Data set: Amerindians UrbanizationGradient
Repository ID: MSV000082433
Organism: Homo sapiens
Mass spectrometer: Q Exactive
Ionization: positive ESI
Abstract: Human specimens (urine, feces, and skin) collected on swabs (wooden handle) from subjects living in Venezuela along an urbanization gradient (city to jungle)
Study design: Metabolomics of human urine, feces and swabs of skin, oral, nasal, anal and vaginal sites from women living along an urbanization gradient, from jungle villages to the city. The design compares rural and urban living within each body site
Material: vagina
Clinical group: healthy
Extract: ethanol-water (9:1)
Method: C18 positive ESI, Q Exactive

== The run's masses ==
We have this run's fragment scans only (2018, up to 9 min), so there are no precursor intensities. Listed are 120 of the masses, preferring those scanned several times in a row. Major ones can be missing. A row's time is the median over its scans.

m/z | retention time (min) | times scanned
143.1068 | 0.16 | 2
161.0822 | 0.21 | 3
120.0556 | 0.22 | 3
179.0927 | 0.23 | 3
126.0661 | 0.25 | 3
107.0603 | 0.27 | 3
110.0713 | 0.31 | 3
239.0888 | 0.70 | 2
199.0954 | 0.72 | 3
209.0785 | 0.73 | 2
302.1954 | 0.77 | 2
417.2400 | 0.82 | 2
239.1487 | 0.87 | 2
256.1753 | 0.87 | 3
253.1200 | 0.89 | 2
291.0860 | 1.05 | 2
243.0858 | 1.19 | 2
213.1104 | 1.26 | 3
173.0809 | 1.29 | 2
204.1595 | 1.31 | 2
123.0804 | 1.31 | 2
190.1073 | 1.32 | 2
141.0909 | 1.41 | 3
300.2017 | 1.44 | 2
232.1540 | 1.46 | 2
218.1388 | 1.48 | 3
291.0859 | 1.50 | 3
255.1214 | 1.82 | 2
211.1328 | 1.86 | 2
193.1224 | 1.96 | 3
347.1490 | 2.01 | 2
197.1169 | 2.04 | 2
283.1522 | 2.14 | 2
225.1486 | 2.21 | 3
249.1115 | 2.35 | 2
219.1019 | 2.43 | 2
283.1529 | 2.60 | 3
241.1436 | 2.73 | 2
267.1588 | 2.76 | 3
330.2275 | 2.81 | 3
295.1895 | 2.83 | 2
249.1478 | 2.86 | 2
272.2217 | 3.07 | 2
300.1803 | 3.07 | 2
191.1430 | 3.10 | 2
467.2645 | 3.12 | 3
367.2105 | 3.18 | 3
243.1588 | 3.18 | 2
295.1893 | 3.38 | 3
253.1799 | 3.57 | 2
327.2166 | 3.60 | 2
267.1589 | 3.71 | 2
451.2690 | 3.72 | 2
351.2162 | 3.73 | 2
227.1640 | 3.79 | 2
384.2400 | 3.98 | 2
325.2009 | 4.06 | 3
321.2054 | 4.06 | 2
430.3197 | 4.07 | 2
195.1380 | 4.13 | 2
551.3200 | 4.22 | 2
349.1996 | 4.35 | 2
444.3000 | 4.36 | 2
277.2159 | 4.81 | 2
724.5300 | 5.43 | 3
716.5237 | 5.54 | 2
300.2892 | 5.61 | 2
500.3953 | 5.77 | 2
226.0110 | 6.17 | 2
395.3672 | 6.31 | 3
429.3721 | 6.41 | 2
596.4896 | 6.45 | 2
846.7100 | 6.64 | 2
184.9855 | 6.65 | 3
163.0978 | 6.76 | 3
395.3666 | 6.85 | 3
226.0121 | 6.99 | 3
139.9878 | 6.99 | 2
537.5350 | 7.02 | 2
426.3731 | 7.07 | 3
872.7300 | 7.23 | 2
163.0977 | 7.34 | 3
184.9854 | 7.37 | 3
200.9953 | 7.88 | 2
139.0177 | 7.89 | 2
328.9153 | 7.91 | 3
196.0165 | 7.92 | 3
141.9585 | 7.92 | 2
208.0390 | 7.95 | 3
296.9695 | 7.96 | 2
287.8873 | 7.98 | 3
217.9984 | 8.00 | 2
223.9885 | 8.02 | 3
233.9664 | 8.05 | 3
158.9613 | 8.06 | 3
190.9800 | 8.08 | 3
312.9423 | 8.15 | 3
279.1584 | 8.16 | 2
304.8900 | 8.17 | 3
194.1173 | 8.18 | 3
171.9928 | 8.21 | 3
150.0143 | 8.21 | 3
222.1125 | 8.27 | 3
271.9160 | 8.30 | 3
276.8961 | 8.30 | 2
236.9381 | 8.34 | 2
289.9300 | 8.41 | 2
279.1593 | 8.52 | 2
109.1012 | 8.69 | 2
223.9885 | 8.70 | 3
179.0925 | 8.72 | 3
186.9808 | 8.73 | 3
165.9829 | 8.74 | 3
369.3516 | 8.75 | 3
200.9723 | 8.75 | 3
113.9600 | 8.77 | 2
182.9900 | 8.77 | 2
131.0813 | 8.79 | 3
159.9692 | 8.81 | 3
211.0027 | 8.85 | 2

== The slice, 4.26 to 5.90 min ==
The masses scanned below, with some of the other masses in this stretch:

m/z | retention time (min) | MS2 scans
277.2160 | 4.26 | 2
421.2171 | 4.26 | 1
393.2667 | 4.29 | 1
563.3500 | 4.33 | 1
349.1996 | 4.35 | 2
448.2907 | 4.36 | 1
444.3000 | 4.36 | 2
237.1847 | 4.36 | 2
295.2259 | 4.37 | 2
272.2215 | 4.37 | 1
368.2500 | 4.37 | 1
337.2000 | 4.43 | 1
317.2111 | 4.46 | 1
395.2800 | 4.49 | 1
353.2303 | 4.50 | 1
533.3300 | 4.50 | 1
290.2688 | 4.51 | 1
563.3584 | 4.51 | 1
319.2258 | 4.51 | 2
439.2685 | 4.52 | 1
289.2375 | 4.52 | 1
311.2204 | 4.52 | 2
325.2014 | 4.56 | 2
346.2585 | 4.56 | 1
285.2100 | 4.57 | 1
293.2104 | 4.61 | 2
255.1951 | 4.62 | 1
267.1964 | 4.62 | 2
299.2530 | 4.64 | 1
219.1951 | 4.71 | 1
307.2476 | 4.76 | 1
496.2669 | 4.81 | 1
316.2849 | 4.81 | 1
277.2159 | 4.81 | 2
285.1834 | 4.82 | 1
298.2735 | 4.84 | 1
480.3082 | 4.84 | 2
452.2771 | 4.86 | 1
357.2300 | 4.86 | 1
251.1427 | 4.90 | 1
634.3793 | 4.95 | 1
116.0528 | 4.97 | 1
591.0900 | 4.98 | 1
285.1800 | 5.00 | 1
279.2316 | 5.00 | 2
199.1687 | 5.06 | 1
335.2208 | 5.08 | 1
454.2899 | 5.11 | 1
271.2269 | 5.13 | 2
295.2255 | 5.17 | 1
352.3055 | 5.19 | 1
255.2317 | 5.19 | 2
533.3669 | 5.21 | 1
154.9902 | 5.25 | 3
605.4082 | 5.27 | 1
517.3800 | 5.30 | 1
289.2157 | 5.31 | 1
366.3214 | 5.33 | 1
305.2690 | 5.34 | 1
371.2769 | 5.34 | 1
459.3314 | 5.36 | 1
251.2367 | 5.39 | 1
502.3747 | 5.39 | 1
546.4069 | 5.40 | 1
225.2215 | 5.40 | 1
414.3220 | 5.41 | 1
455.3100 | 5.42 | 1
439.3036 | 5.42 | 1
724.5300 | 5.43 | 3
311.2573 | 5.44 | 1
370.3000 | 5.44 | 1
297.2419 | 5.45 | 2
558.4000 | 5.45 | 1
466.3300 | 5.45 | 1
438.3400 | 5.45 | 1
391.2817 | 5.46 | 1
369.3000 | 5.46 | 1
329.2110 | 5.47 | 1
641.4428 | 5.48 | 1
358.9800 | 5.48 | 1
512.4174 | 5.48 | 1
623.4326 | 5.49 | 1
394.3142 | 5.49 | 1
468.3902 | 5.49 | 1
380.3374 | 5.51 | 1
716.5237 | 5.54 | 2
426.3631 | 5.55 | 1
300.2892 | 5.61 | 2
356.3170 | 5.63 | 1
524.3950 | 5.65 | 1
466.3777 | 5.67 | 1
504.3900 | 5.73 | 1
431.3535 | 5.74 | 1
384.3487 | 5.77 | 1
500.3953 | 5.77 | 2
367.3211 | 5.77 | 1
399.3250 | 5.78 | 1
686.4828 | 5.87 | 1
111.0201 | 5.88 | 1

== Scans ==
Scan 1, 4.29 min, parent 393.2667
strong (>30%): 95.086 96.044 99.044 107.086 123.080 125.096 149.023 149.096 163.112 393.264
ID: Formula C20H40O5S ([M+H]+), rings plus double bonds: 1. No structure assigned.
Assigned peaks: m/z 393.264 C20H41O5S+ (precursor) | m/z 163.112 C11H15O+ | m/z 149.096 C10H13O+ | m/z 107.086 C8H11+ | m/z 99.044 C5H7O2+ | m/z 95.086 C7H11+

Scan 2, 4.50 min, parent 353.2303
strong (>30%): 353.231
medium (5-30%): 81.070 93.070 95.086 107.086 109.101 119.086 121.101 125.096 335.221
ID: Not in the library, but it fragments like FA 18:3;O offset by +58.0055 = +C2H2O2. Likely C20H32O5, observed as [M+H]+. The formula is firmer than the structure.
Assigned peaks: m/z 353.231 C20H33O5+ (precursor) | m/z 335.221 C20H31O4+ loss of H2O | m/z 119.086 C9H11+ | m/z 109.101 C8H13+ | m/z 107.086 C8H11+ | m/z 95.086 C7H11+ | m/z 93.070 C7H9+ | m/z 81.070 C6H9+

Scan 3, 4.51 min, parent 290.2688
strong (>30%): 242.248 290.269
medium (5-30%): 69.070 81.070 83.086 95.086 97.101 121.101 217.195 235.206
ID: Composition C16H36NO3+; not identified further. This ion alone may not settle the call.
Assigned peaks: m/z 290.269 C16H36NO3+ (precursor) | m/z 242.248 C15H32NO+ loss of CH4O2 | m/z 97.101 C7H13+ | m/z 95.086 C7H11+ | m/z 83.086 C6H11+ | m/z 81.070 C6H9+ | m/z 69.070 C5H9+

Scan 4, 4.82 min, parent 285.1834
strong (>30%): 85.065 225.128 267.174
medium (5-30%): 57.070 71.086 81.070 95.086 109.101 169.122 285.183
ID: Ion formula probably C19H25O2+.
Assigned peaks: m/z 285.183 C19H25O2+ (precursor) | m/z 267.174 C19H23O+ loss of H2O | m/z 225.128 C16H17O+ loss of C3H8O | m/z 169.122 C10H17O2+ | m/z 109.101 C8H13+ | m/z 95.086 C7H11+ | m/z 85.065 C5H9O+ | m/z 81.070 C6H9+ | m/z 71.086 C5H11+ | m/z 57.070 C4H9+

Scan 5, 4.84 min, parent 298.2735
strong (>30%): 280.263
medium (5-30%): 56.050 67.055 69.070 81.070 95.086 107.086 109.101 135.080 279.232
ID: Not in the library, but it fragments like SPB 17:1;O2 offset by +12.0000 = +C. Ion C18H36NO2+, neutral C18H35NO2. Treat the relationship as a lead only.
Assigned peaks: m/z 280.263 C18H34NO+ loss of H2O | m/z 109.101 C8H13+ | m/z 107.086 C8H11+ | m/z 95.086 C7H11+ | m/z 81.070 C6H9+ | m/z 69.070 C5H9+ | m/z 67.055 C5H7+ | m/z 56.050 C3H6N+

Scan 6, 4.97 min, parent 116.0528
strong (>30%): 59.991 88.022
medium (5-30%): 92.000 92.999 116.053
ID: Likely formula C5H9NS ([M+H]+, ion C5H10NS+).
Ranked candidates for C5H9NS [M+H]+: Butyl isothiocyanate, CCCCN=C=S 0.34 | butyl thiocyanate, CCCCSC#N 0.07 | 2-isothiocyanatobutane, CCC(C)N=C=S 0.05 | something else 0.54
Assigned peaks: m/z 116.053 C5H10NS+ (precursor) | m/z 88.022 C3H6NS+ loss of C2H4 | m/z 59.991 CH2NS+ loss of C4H8

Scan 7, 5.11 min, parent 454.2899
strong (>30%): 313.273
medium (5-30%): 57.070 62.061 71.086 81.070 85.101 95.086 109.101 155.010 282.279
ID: LPE 16:0, C21H44NO7P, [M+H]+ (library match). Branching and the place of the chain on the backbone are not determined. Class: lysophosphatidylethanolamine.
Assigned peaks: m/z 313.273 C19H37O3+ | m/z 282.279 C18H36NO+ | m/z 155.010 C3H8O5P+ | m/z 109.101 C8H13+ | m/z 95.086 C7H11+ | m/z 85.101 C6H13+ | m/z 81.070 C6H9+ | m/z 71.086 C5H11+ | m/z 62.061 C2H8NO+ | m/z 57.070 C4H9+

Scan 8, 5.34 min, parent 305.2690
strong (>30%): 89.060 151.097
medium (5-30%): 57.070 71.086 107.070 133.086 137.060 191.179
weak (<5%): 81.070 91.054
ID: [M+H]+ of C17H36O4; a weak lead is 2-[2-(2-undecoxyethoxy)ethoxy]ethanol, CCCCCCCCCCCOCCOCCOCCO or something close to it. Class: Organooxygen compounds.
Assigned peaks: m/z 191.179 C14H23+ | m/z 151.097 C6H15O4+ | m/z 107.070 C4H11O3+ | m/z 91.054 C7H7+ | m/z 81.070 C6H9+ | m/z 71.086 C5H11+ | m/z 57.070 C4H9+

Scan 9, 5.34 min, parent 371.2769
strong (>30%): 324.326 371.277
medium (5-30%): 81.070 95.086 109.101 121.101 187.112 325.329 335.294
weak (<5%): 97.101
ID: Ion formula probably C21H39O5+. A better scan would help confirm this.

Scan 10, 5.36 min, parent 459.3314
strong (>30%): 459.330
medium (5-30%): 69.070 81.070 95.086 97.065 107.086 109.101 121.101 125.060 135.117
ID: Ranked ion formulas (unconfirmed): C25H47O7+, score 0.62. Top candidate: [M+H]+ of C25H46O7. Under C25H47O7+: assigned ions: 135.117 C10H15+, 125.060 C7H9O2+, 109.101 C8H13+, 107.086 C8H11+, 97.065 C6H9O+, 95.086 C7H11+, 81.070 C6H9+, 69.070 C5H9+. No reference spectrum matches.

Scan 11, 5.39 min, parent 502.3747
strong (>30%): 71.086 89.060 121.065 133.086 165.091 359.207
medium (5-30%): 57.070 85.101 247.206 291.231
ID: [M+NH4]+ of C27H48O7; a weak lead is CCCCCCCCCc1ccc(OCCOCCOCCOCCOCCOCCO)cc1 or something close to it.
Ranked candidates for C27H48O7 [M+NH4]+: CCCCCCCCCc1ccc(OCCOCCOCCOCCOCCOCCO)cc1 0.19 | CCCCCCC(C)(C)c1ccc(OCCOCCOCCOCCOCCOCCO)cc1 0.06 | CCCCCCCCCc1ccccc1OCCOCCOCCOCCOCCOCCO 0.03 | something else 0.72
Assigned peaks: m/z 359.207 C18H31O7+ | m/z 247.206 C17H27O+ | m/z 165.091 C10H13O2+ | m/z 121.065 C8H9O+ | m/z 85.101 C6H13+ | m/z 71.086 C5H11+ | m/z 57.070 C4H9+

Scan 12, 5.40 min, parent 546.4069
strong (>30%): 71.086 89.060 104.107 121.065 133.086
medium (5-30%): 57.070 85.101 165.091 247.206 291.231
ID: Fragments with one fitting formula: 104.107 C5H14NO+, 89.060 C4H9O2+, 85.101 C6H13+, 71.086 C5H11+, 57.070 C4H9+. Formula: undetermined. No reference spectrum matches.

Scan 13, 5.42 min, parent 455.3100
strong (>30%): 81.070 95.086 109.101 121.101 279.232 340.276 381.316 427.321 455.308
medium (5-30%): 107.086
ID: Fragments with one fitting formula: 109.101 C8H13+, 107.086 C8H11+, 95.086 C7H11+, 81.070 C6H9+. Formula: undetermined. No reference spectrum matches.

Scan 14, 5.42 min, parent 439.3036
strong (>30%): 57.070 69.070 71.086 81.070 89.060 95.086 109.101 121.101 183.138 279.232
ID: Ranked ion formulas (unconfirmed): C25H43O6+, score 0.74; C23H44NaO6+, score 0.09. Under C25H43O6+: peaks explained: 279.232 C18H31O2+, 183.138 C11H19O2+, 109.101 C8H13+, 95.086 C7H11+, 81.070 C6H9+, 71.086 C5H11+, 69.070 C5H9+, 57.070 C4H9+. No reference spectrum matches.

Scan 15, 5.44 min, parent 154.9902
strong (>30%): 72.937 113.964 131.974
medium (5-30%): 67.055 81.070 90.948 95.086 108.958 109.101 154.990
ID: Likely iron adduct ion: FeC4H7N2O+.

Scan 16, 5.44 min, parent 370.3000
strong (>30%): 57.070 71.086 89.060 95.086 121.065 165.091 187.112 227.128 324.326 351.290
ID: Fragments with one fitting formula: 95.086 C7H11+, 89.060 C4H9O2+, 71.086 C5H11+, 57.070 C4H9+. Formula: undetermined. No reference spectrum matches.

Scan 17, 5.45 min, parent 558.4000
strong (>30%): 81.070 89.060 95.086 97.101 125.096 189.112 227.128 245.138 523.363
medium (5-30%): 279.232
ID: Ion formula probably C30H56NO8+.
Assigned peaks: m/z 523.363 C30H51O7+ loss of H2O + NH3 | m/z 279.232 C18H31O2+ | m/z 245.138 C12H21O5+ | m/z 227.128 C12H19O4+ | m/z 189.112 C9H17O4+ | m/z 97.101 C7H13+ | m/z 95.086 C7H11+ | m/z 81.070 C6H9+

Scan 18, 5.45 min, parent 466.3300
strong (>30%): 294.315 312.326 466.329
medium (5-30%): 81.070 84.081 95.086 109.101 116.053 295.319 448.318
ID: Probably LPE O-18:1, C23H48NO6P, as [M+H]+.
Assigned peaks: m/z 466.329 C23H49NO6P+ (precursor) | m/z 448.318 C23H47NO5P+ loss of H2O | m/z 312.326 C20H42NO+ | m/z 294.315 C20H40N+ | m/z 109.101 C8H13+ | m/z 95.086 C7H11+ | m/z 84.081 C5H10N+ | m/z 81.070 C6H9+

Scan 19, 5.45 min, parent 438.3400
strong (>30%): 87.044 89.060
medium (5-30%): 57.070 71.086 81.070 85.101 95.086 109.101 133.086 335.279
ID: Fragments with one fitting formula: 109.101 C8H13+, 95.086 C7H11+, 89.060 C4H9O2+, 87.044 C4H7O2+, 85.101 C6H13+, 81.070 C6H9+, 71.086 C5H11+, 57.070 C4H9+. Ranked ion formulas (unconfirmed): C22H48NO7+, score 0.27. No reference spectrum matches.

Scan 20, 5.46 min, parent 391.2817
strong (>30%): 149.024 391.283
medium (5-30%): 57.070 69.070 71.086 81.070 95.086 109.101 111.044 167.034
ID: Ion formula probably C22H40NaO4+.

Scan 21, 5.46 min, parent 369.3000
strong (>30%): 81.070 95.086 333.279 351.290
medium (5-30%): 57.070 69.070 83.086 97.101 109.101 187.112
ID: Composition C22H41O4+; not identified further.
Assigned peaks: m/z 351.290 C22H39O3+ loss of H2O | m/z 333.279 C22H37O2+ loss of 2 H2O | m/z 187.112 C13H15O+ | m/z 109.101 C8H13+ | m/z 97.101 C7H13+ | m/z 95.086 C7H11+ | m/z 83.086 C6H11+ | m/z 81.070 C6H9+ | m/z 69.070 C5H9+ | m/z 57.070 C4H9+

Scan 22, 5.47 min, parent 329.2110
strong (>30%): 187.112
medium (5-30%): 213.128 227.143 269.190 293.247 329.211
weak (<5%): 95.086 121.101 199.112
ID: Composition C21H29O3+; not identified further. Class: Prenol lipids.
Assigned peaks: m/z 329.211 C21H29O3+ (precursor) | m/z 269.190 C19H25O+ loss of C2H4O2 | m/z 227.143 C16H19O+ | m/z 213.128 C15H17O+ | m/z 199.112 C14H15O+ | m/z 187.112 C13H15O+ | m/z 95.086 C7H11+

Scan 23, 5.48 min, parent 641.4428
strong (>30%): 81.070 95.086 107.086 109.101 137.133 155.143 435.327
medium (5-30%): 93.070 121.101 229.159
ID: Ion formula probably C39H61O7+. This ion alone may not settle the call.
Assigned peaks: m/z 435.327 C30H43O2+ | m/z 229.159 C16H21O+ | m/z 155.143 C10H19O+ | m/z 137.133 C10H17+ | m/z 109.101 C8H13+ | m/z 107.086 C8H11+ | m/z 95.086 C7H11+ | m/z 93.070 C7H9+ | m/z 81.070 C6H9+

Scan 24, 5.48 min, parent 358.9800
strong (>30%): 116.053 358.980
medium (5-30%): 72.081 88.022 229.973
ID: Likely aluminium adduct ion: AlC15H8O7S+.

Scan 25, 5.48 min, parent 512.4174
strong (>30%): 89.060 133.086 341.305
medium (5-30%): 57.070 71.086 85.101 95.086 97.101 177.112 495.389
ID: [M+NH4]+ of C26H54O8; a weak lead is Dodecylheptaglycol, CCCCCCCCCCCCOCCOCCOCCOCCOCCOCCOCCO or something close to it. Class: Organooxygen compounds.
Assigned peaks: m/z 495.389 C26H55O8+ loss of NH3 | m/z 177.112 C8H17O4+ | m/z 97.101 C7H13+ | m/z 95.086 C7H11+ | m/z 89.060 C4H9O2+ | m/z 85.101 C6H13+ | m/z 71.086 C5H11+ | m/z 57.070 C4H9+

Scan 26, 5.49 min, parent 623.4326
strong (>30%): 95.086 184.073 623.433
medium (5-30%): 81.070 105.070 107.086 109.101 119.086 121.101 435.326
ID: Ranked ion formulas (unconfirmed): C39H59O6+, score 0.55. Top candidate: [M+H]+ of C39H58O6. Under C39H59O6+: fragments: 435.326 C30H43O2+, 119.086 C9H11+, 109.101 C8H13+, 107.086 C8H11+, 105.070 C8H9+, 95.086 C7H11+, 81.070 C6H9+. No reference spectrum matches.

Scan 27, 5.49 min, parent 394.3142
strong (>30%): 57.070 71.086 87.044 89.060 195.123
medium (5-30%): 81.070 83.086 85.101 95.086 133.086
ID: Ion formula probably C20H44NO6+.
Ranked candidates for C20H40O6 [M+NH4]+: methyl 3-[2-[2-(2-decoxyethoxy)ethoxy]ethoxy]propanoate, CCCCCCCCCCOCCOCCOCCOCCC(=O)OC 0.27 | 4-[2-[2-(2-decoxyethoxy)ethoxy]ethoxy]butanoic acid, CCCCCCCCCCOCCOCCOCCOCCCC(=O)O 0.03 | something else 0.70
Assigned peaks: m/z 195.123 C8H19O5+ | m/z 95.086 C7H11+ | m/z 89.060 C4H9O2+ | m/z 87.044 C4H7O2+ | m/z 85.101 C6H13+ | m/z 83.086 C6H11+ | m/z 81.070 C6H9+ | m/z 71.086 C5H11+ | m/z 57.070 C4H9+

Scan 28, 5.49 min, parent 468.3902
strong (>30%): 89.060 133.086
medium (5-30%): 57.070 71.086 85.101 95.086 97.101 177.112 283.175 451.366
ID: [M+NH4]+ of C24H50O7; a weak lead is Hexaethylene glycol monododecyl ether, CCCCCCCCCCCCOCCOCCOCCOCCOCCOCCO or something close to it.
Assigned peaks: m/z 451.366 C24H51O7+ loss of NH3 | m/z 283.175 C12H27O7+ | m/z 97.101 C7H13+ | m/z 95.086 C7H11+ | m/z 85.101 C6H13+ | m/z 71.086 C5H11+ | m/z 57.070 C4H9+

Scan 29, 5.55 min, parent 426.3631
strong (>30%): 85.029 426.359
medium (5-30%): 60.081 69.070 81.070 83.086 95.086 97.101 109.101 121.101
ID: Fragments with one fitting formula: 109.101 C8H13+, 97.101 C7H13+, 95.086 C7H11+, 85.029 C4H5O2+, 83.086 C6H11+, 81.070 C6H9+, 69.070 C5H9+, 60.081 C3H10N+. Formula: undetermined. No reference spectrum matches.

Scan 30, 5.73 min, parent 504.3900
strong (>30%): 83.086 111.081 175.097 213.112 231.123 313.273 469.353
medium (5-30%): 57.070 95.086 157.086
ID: Likely formula C27H50O7 ([M+NH4]+, ion C27H54NO7+). Class: Glycerolipids.
Assigned peaks: m/z 469.353 C27H49O6+ loss of H2O + NH3 | m/z 313.273 C19H37O3+ | m/z 231.123 C11H19O5+ | m/z 213.112 C11H17O4+ | m/z 175.097 C8H15O4+ | m/z 157.086 C8H13O3+ | m/z 111.081 C7H11O+ | m/z 95.086 C7H11+ | m/z 83.086 C6H11+ | m/z 57.070 C4H9+

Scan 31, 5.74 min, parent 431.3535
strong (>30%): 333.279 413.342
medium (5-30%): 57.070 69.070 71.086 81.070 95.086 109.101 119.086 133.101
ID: Ion formula probably C28H47O3+.
Assigned peaks: m/z 413.342 C28H45O2+ loss of H2O | m/z 333.279 C22H37O2+ loss of C6H10O | m/z 119.086 C9H11+ | m/z 109.101 C8H13+ | m/z 95.086 C7H11+ | m/z 81.070 C6H9+ | m/z 71.086 C5H11+ | m/z 69.070 C5H9+ | m/z 57.070 C4H9+

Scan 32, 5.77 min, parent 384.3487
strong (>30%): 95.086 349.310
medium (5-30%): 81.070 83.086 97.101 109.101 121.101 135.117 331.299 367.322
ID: Ion formula probably C23H46NO3+.
Assigned peaks: m/z 367.322 C23H43O3+ loss of NH3 | m/z 349.310 C23H41O2+ loss of H2O + NH3 | m/z 331.299 C23H39O+ loss of 2 H2O + NH3 | m/z 135.117 C10H15+ | m/z 109.101 C8H13+ | m/z 97.101 C7H13+ | m/z 95.086 C7H11+ | m/z 83.086 C6H11+ | m/z 81.070 C6H9+

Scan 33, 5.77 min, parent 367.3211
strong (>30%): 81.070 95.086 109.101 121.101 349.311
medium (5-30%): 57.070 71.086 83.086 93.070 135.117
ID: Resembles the [M+H]+ spectrum of FA 22:1 (m/z 339.3258); the precursor differs by +CO. Formula C23H42O3, [M+H]+. The scaffold is a hypothesis.
Assigned peaks: m/z 349.311 C23H41O2+ loss of H2O | m/z 135.117 C10H15+ | m/z 109.101 C8H13+ | m/z 95.086 C7H11+ | m/z 93.070 C7H9+ | m/z 83.086 C6H11+ | m/z 81.070 C6H9+ | m/z 71.086 C5H11+ | m/z 57.070 C4H9+

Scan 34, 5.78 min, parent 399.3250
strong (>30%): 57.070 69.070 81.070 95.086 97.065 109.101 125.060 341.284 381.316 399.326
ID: Composition C27H43O2+; not identified further.
Assigned peaks: m/z 399.326 C27H43O2+ (precursor) | m/z 381.316 C27H41O+ loss of H2O | m/z 341.284 C24H37O+ loss of C3H6O | m/z 125.060 C7H9O2+ | m/z 109.101 C8H13+ | m/z 97.065 C6H9O+ | m/z 95.086 C7H11+ | m/z 81.070 C6H9+ | m/z 69.070 C5H9+ | m/z 57.070 C4H9+

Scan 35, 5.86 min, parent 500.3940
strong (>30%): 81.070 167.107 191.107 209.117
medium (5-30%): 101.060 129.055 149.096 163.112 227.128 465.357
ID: Composition C28H54NO6+; not identified further.
Assigned peaks: m/z 465.357 C28H49O5+ loss of H2O + NH3 | m/z 227.128 C12H19O4+ | m/z 209.117 C12H17O3+ | m/z 191.107 C12H15O2+ | m/z 167.107 C10H15O2+ | m/z 163.112 C11H15O+ | m/z 149.096 C10H13O+ | m/z 129.055 C6H9O3+ | m/z 101.060 C5H9O2+ | m/z 81.070 C6H9+

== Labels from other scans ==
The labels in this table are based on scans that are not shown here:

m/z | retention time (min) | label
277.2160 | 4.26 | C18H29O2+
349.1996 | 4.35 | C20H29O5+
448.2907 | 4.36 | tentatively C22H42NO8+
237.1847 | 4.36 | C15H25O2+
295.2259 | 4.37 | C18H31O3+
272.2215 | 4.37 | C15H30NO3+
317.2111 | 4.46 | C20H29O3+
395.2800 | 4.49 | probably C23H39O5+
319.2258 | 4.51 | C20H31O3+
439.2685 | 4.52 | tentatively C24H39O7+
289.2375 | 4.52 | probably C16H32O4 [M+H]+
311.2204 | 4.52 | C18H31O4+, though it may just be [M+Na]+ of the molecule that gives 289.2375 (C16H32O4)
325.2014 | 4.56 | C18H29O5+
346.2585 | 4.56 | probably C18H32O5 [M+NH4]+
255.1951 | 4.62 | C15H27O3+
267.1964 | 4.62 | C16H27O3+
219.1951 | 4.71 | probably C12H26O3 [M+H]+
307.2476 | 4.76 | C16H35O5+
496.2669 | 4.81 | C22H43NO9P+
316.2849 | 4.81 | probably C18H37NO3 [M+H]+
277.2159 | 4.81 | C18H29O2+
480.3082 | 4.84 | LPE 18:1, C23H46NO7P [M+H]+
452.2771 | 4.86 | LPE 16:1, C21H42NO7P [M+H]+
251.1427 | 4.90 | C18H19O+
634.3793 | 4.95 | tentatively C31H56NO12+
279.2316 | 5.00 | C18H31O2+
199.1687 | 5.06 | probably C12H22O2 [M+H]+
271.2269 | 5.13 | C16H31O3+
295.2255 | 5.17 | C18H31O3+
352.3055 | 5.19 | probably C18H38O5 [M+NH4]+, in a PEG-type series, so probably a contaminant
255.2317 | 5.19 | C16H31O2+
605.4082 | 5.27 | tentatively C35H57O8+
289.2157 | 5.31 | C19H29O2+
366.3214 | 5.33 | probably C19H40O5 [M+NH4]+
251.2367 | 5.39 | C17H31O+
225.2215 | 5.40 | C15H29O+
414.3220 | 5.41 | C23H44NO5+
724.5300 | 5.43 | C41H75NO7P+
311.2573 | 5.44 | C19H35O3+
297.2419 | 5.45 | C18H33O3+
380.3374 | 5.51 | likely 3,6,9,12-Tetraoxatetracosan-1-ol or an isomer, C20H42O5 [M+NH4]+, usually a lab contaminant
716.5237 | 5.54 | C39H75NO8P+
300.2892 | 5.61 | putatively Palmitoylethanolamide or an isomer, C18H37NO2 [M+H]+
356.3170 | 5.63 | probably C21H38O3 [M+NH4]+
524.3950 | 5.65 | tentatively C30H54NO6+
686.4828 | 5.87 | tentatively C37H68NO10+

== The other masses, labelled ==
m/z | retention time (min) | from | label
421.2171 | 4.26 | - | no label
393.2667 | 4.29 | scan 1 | probably C20H40O5S [M+H]+
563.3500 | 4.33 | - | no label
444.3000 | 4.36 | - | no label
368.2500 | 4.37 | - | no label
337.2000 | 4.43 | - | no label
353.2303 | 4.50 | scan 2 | probably C20H32O5 [M+H]+
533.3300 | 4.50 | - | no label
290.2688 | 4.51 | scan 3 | probably C16H36NO3+
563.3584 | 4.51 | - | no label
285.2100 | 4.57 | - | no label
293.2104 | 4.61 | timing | probably [M+H-2H2O]+ of the molecule that gives 346.2585 (C18H32O5)
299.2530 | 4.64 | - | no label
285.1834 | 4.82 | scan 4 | tentatively C19H25O2+
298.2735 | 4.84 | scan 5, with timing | probably [M+H-H2O]+ of the molecule that gives 316.2849 (C18H37NO3)
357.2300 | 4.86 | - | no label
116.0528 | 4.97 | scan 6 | probably C5H9NS [M+H]+
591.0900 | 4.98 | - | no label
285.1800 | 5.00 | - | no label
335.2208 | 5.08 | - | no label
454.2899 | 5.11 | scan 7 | putatively LPE 16:0, C21H44NO7P [M+H]+
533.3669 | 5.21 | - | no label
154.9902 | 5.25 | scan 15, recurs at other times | probably an iron adduct ion (perhaps background, or a peak's tail)
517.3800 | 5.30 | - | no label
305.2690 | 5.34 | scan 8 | tentatively 2-[2-(2-undecoxyethoxy)ethoxy]ethanol or an isomer, C17H36O4 [M+H]+, usually a lab contaminant
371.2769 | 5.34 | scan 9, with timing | tentatively C21H39O5+, though it may just be [M+Na]+ of the molecule that gives 366.3214 (C19H40O5)
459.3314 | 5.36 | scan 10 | no label
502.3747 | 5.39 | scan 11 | tentatively CCCCCCCCCc1ccc(OCCOCCOCCOCCOCCOCCO)cc1 or an isomer, C27H48O7 [M+NH4]+, usually a lab contaminant
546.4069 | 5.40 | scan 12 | no label
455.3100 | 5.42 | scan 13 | no label
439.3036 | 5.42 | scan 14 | no label
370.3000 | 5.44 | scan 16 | no label
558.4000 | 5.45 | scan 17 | tentatively C30H56NO8+
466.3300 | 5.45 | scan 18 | likely LPE O-18:1, C23H48NO6P [M+H]+
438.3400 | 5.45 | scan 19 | no label
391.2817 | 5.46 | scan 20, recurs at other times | tentatively C22H40NaO4+ (perhaps background, or a peak's tail)
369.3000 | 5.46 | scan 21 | C22H41O4+
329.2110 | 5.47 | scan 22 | C21H29O3+
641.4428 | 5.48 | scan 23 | tentatively C39H61O7+
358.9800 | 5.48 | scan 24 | probably an aluminium adduct ion
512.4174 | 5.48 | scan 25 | tentatively Dodecylheptaglycol or an isomer, C26H54O8 [M+NH4]+, usually a lab contaminant
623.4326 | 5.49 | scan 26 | no label
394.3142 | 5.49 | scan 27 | tentatively C20H44NO6+
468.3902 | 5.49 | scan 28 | tentatively Hexaethylene glycol monododecyl ether or an isomer, C24H50O7 [M+NH4]+, usually a lab contaminant
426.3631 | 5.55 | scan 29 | no label
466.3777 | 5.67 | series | likely an ethoxylated polymer, in a series 44.026 Da apart in neutral mass
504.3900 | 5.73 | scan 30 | probably C27H50O7 [M+NH4]+
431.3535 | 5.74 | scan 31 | tentatively C28H47O3+
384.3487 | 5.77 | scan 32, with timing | probably [M+NH4]+ of the molecule that gives 367.3211 (C23H42O3)
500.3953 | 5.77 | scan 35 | C28H54NO6+
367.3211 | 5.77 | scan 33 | probably C23H42O3 [M+H]+
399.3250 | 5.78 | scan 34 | C27H43O2+
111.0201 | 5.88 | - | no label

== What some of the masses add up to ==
- At 4.56 min, 2 masses probably come from one molecule, C18H32O5: 346.2585 [M+NH4]+ and 293.2104 [M+H-2H2O]+.
- At 4.81 min, 2 masses probably come from one molecule, C18H37NO3: 316.2849 [M+H]+ and 298.2735 [M+H-H2O]+.
- At 5.77 min, 2 masses probably come from one molecule, C23H42O3: 367.3211 [M+H]+ and 384.3487 [M+NH4]+.